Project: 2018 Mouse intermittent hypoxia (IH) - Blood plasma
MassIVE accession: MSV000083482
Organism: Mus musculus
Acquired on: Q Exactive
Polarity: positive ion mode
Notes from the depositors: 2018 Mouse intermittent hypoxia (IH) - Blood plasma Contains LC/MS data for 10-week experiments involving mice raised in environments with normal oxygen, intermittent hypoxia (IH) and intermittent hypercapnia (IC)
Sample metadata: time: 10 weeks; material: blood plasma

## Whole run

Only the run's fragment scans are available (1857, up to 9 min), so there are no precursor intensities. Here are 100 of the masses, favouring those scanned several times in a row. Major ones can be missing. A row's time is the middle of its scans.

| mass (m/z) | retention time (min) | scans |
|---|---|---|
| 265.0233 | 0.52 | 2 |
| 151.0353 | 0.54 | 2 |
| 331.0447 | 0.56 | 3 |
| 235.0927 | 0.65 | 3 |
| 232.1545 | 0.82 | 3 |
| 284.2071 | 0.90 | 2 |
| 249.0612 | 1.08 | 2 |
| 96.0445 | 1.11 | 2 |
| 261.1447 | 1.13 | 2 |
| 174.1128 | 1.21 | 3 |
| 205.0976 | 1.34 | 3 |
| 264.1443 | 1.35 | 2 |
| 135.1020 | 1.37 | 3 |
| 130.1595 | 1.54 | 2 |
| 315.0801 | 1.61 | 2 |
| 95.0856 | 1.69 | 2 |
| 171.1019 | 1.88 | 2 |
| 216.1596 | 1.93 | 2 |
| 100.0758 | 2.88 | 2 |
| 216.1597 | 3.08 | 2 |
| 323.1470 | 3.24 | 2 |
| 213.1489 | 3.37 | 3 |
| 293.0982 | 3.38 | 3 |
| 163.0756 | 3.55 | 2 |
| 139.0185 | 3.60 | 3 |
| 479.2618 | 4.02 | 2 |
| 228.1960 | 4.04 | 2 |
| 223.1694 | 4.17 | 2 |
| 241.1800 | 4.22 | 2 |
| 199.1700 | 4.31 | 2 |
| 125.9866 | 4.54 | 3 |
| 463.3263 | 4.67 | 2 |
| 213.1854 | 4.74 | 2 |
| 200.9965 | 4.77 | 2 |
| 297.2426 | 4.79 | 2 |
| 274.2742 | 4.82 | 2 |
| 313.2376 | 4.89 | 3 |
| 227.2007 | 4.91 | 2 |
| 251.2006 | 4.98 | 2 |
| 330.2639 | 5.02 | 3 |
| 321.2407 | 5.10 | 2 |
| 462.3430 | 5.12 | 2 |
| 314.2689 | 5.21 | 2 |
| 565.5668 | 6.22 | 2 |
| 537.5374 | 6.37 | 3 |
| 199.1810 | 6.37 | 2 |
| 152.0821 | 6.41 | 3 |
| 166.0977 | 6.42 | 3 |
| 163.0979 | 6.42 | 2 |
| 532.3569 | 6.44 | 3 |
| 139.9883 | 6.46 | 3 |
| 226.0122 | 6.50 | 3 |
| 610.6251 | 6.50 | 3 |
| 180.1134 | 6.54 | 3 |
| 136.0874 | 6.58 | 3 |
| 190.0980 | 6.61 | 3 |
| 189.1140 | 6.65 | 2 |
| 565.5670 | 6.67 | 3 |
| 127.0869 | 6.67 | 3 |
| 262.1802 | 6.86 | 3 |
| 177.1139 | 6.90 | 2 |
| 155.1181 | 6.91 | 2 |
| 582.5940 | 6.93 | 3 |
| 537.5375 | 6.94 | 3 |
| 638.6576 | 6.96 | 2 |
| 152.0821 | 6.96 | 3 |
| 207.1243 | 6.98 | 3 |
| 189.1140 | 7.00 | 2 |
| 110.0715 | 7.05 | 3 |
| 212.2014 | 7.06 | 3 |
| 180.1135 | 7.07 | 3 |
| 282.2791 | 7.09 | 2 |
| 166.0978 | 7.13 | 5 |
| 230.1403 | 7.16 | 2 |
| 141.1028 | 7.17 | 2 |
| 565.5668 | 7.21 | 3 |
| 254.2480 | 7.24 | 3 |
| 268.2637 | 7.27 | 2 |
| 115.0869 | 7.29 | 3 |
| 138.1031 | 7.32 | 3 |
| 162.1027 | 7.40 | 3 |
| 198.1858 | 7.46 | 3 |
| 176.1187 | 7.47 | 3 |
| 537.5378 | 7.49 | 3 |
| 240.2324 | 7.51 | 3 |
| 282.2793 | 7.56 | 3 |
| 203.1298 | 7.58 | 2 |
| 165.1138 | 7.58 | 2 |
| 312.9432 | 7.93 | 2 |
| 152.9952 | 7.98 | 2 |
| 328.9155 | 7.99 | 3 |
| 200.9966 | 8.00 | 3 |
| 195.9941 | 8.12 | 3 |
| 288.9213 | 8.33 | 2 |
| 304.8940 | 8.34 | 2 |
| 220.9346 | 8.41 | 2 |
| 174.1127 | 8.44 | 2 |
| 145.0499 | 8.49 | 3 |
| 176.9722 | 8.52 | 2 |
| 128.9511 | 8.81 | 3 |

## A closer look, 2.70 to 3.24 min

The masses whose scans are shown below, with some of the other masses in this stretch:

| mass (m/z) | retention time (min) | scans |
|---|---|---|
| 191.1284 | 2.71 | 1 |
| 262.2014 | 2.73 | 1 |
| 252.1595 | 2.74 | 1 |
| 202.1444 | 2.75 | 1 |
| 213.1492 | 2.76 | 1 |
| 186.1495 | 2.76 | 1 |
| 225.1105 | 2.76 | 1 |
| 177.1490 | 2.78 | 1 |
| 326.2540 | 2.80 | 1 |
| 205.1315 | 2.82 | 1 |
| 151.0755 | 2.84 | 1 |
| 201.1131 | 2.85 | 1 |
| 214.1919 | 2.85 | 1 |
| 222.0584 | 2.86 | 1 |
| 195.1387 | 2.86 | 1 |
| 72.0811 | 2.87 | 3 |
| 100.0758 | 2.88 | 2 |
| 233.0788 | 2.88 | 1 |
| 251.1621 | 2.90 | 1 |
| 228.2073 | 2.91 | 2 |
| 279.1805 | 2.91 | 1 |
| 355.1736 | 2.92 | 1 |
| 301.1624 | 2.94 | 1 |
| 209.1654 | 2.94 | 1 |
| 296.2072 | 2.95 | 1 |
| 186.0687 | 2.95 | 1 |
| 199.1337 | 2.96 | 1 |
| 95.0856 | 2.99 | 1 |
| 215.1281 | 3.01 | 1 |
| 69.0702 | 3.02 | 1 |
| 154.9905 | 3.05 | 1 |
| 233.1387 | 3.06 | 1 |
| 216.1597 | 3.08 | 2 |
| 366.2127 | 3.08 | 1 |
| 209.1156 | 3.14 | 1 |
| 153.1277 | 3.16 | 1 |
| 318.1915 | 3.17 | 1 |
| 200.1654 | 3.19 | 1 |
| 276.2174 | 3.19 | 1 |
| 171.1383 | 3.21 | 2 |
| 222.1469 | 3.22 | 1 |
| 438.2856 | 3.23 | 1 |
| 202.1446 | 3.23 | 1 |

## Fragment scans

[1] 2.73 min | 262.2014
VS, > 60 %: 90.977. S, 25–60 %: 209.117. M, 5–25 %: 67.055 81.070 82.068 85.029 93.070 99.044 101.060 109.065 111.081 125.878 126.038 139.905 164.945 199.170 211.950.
Fragments with one fitting formula: 101.060 C5H9O2+.

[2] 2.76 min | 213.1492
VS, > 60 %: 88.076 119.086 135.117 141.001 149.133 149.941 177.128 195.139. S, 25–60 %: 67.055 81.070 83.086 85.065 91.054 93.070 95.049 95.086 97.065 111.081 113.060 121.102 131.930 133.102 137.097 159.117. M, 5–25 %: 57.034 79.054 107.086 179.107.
Neutral losses: H2O to 195.139, 2 H2O to 177.128, 3 H2O to 159.117, CH2O2 + H2O to 149.133. The ion is C12H21O3+.

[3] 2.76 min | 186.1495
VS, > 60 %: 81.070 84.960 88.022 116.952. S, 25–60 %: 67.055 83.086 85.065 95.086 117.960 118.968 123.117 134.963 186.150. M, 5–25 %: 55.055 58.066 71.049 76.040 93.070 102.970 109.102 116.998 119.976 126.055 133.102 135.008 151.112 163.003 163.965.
Neutral losses: H2O + NH3 to 151.112, C3H9NO2 to 95.086. Best ion formula, uncertain: C10H20NO2+. This spectrum alone may not be enough to confirm it.

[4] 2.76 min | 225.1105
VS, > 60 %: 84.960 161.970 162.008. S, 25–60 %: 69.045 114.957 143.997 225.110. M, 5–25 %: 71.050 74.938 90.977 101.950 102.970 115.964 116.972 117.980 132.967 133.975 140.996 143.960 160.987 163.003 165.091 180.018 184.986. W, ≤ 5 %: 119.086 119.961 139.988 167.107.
Best ion formula, uncertain: C10H18NaO4+. Some main peaks are unassigned, so the spectrum may be mixed.

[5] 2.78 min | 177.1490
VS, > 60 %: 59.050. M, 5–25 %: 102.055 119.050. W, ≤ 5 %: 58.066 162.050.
Ion C9H21O3+, likely [M+H]+ of C9H20O3; structure open. Class: Organooxygen compounds.
Candidates for C9H20O3 [M+H]+, with the chance of each: 1-(1-propoxypropan-2-yloxy)propan-2-ol, CCCOCC(C)OCC(C)O 21%; not listed 79%

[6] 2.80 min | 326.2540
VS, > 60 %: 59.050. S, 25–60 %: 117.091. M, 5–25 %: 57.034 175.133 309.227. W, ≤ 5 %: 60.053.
[M+NH4]+ of C15H32O6, probably PPG (5), CC(O)COC(C)COC(C)COC(C)COC(C)CO.
Candidates for C15H32O6 [M+NH4]+, with the chance of each: PPG (5), CC(O)COC(C)COC(C)COC(C)COC(C)CO 71%; OCCCOCCCOCCCOCCCOCCCO 9%; CC(O)COCC(C)OC(C)COCC(C)OC(C)CO 3%; not listed 17%

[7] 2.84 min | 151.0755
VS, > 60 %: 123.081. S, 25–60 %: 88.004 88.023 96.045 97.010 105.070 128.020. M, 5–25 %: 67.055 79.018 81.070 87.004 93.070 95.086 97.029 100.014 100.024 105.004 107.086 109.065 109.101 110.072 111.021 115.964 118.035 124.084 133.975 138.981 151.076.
Neutral losses: CO to 123.081, CO2 to 107.086, CH2O2 to 105.070. Best ion formula, uncertain: C9H11O2+. Some main peaks are unassigned, so the spectrum may be mixed.

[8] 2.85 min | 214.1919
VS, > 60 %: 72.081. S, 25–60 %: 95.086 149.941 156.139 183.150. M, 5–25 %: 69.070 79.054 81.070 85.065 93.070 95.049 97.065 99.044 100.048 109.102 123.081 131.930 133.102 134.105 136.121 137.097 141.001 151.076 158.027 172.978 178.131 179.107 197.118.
Neutral losses: CH5N to 183.150. Fragments with one fitting formula: 156.139 C9H18NO+, 97.065 C6H9O+, 95.086 C7H11+, 85.065 C5H9O+, 72.081 C4H10N+.

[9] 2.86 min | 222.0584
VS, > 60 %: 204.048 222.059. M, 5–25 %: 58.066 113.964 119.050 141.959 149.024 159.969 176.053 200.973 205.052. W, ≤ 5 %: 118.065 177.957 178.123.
Neutral losses: H2O to 204.048. Ion C11H12NO2S+, likely [M+H]+ of C11H11NO2S; structure open.

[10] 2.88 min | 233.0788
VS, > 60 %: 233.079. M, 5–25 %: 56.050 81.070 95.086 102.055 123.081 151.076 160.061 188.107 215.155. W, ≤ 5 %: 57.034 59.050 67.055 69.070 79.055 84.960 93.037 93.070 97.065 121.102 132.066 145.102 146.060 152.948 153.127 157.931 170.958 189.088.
Neutral losses: CO2 to 189.088. Peaks explained: 151.076 C9H11O2+, 123.081 C8H11O+, 121.102 C9H13+, 95.086 C7H11+, 81.070 C6H9+, 57.034 C3H5O+. Ion C11H14NaO4+, likely [M+Na]+ of C11H14O4; structure open.

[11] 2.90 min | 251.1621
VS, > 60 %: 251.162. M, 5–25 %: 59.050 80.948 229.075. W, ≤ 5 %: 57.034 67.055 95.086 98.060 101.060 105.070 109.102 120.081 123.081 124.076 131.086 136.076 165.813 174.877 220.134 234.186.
Fragments with one fitting formula: 109.102 C8H13+, 101.060 C5H9O2+, 67.055 C5H7+, 59.050 C3H7O+, 57.034 C3H5O+.

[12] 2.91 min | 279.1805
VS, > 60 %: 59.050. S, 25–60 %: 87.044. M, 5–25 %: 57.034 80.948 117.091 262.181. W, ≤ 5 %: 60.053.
Fragments: 117.091 C6H13O2+, 87.044 C4H7O2+, 59.050 C3H7O+, 57.034 C3H5O+. Ion C13H27O6+, likely [M+H]+ of C13H26O6; structure open.

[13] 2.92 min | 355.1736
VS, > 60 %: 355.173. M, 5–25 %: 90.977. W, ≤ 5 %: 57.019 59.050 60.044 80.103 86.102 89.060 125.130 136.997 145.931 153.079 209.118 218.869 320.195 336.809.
Fragments with one fitting formula: 89.060 C4H9O2+, 59.050 C3H7O+.

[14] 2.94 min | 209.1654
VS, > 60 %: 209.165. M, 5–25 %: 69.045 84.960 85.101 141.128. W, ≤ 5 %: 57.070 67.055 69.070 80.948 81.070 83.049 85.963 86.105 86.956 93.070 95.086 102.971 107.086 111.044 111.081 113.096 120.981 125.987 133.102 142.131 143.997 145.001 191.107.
Tentatively 1-imidazol-1-ylnonan-3-one, CCCCCCC(=O)CCn1ccnc1 (C12H20N2O, [M+H]+).
Candidates for C12H20N2O [M+H]+, with the chance of each: 1-imidazol-1-ylnonan-3-one, CCCCCCC(=O)CCn1ccnc1 54%; not listed 46%

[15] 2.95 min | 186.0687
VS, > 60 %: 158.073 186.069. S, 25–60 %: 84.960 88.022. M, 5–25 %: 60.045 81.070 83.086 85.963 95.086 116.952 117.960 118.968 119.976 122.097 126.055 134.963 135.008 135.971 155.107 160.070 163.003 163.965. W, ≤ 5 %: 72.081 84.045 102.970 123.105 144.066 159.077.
Neutral losses: CO to 158.073. Fragments with one fitting formula: 122.097 C8H12N+, 95.086 C7H11+, 83.086 C6H11+, 81.070 C6H9+, 60.045 C2H6NO+.

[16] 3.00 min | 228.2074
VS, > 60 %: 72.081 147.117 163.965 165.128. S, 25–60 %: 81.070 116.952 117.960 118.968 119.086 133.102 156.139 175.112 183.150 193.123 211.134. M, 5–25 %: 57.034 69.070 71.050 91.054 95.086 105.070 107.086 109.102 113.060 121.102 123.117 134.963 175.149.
Neutral losses: C2H7N to 183.150. Best ion formula, uncertain: C12H26N3O+. This spectrum alone may not be enough to confirm it. Some main peaks are unassigned, so the spectrum may be mixed.

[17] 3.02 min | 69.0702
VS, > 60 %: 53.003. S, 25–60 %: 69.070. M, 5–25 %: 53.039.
Best ion formula, uncertain: C5H9+.

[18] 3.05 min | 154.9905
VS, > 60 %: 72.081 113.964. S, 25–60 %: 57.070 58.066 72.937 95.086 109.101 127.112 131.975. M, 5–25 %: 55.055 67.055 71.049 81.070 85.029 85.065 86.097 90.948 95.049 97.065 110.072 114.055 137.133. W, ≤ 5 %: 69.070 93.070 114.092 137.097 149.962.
Likely iron adduct ion: FeC4H7N2O+.

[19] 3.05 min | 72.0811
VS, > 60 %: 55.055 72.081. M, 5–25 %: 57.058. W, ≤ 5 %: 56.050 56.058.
Neutral losses: NH3 to 55.055. Best ion formula, uncertain: C4H10N+.

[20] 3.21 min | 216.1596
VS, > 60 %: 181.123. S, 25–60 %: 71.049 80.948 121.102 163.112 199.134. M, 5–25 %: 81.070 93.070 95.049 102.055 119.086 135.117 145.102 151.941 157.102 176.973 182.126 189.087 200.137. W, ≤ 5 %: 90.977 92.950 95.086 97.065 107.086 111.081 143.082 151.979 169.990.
The ion is C11H22NO3+.

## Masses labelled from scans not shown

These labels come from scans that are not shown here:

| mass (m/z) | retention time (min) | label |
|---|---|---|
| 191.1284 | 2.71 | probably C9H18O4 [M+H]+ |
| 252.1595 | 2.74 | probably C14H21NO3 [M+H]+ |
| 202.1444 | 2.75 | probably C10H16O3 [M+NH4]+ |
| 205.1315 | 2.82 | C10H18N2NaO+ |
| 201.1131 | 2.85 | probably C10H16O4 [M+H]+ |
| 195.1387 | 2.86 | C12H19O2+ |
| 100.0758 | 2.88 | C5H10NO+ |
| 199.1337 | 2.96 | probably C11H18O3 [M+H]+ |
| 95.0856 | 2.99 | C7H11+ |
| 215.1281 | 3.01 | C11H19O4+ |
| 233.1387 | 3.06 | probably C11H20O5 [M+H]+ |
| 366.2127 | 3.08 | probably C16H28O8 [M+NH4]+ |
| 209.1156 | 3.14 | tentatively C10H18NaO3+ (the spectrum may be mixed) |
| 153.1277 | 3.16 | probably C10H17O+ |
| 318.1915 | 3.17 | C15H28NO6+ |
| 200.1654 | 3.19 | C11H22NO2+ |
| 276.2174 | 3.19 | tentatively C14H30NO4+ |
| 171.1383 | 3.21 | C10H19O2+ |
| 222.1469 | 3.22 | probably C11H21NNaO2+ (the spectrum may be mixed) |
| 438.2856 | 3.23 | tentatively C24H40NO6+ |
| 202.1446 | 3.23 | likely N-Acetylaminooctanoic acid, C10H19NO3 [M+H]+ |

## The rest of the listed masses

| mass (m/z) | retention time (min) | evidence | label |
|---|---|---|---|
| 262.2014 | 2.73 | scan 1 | not assigned |
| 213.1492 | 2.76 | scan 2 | C12H21O3+ |
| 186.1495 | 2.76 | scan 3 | tentatively C10H20NO2+ |
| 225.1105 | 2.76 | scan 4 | tentatively C10H18NaO4+ (the spectrum may be mixed) |
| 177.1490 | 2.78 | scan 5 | probably C9H20O3 [M+H]+ |
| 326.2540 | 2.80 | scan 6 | likely PPG (5), C15H32O6 [M+NH4]+, usually a lab contaminant |
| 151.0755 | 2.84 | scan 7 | tentatively C9H11O2+ (the spectrum may be mixed) |
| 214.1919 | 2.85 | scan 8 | not assigned |
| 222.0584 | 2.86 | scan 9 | probably C11H11NO2S [M+H]+ |
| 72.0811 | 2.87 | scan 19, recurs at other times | tentatively C4H10N+ (perhaps background, or a peak's tail) |
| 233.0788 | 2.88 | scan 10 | probably C11H14O4 [M+Na]+ |
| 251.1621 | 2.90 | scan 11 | not assigned |
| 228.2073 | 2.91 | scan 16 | tentatively C12H26N3O+ (the spectrum may be mixed) |
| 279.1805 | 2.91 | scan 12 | probably C13H26O6 [M+H]+ |
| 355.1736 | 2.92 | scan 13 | not assigned |
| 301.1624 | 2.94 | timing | probably [M+Na]+ of the molecule that gives 279.1805 (C13H26O6) |
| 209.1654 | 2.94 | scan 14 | tentatively 1-imidazol-1-ylnonan-3-one, C12H20N2O [M+H]+ |
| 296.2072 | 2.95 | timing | probably [M+NH4]+ of the molecule that gives 279.1805 (C13H26O6) |
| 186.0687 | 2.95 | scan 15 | not assigned |
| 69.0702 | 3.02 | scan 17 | tentatively C5H9+ |
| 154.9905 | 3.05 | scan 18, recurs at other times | probably an iron adduct ion (perhaps background, or a peak's tail) |
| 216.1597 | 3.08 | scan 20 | C11H22NO3+ |

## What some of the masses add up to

- At 2.91 min, 3 masses probably come from one molecule, C13H26O6: 279.1805 [M+H]+, 301.1624 [M+Na]+ and 296.2072 [M+NH4]+.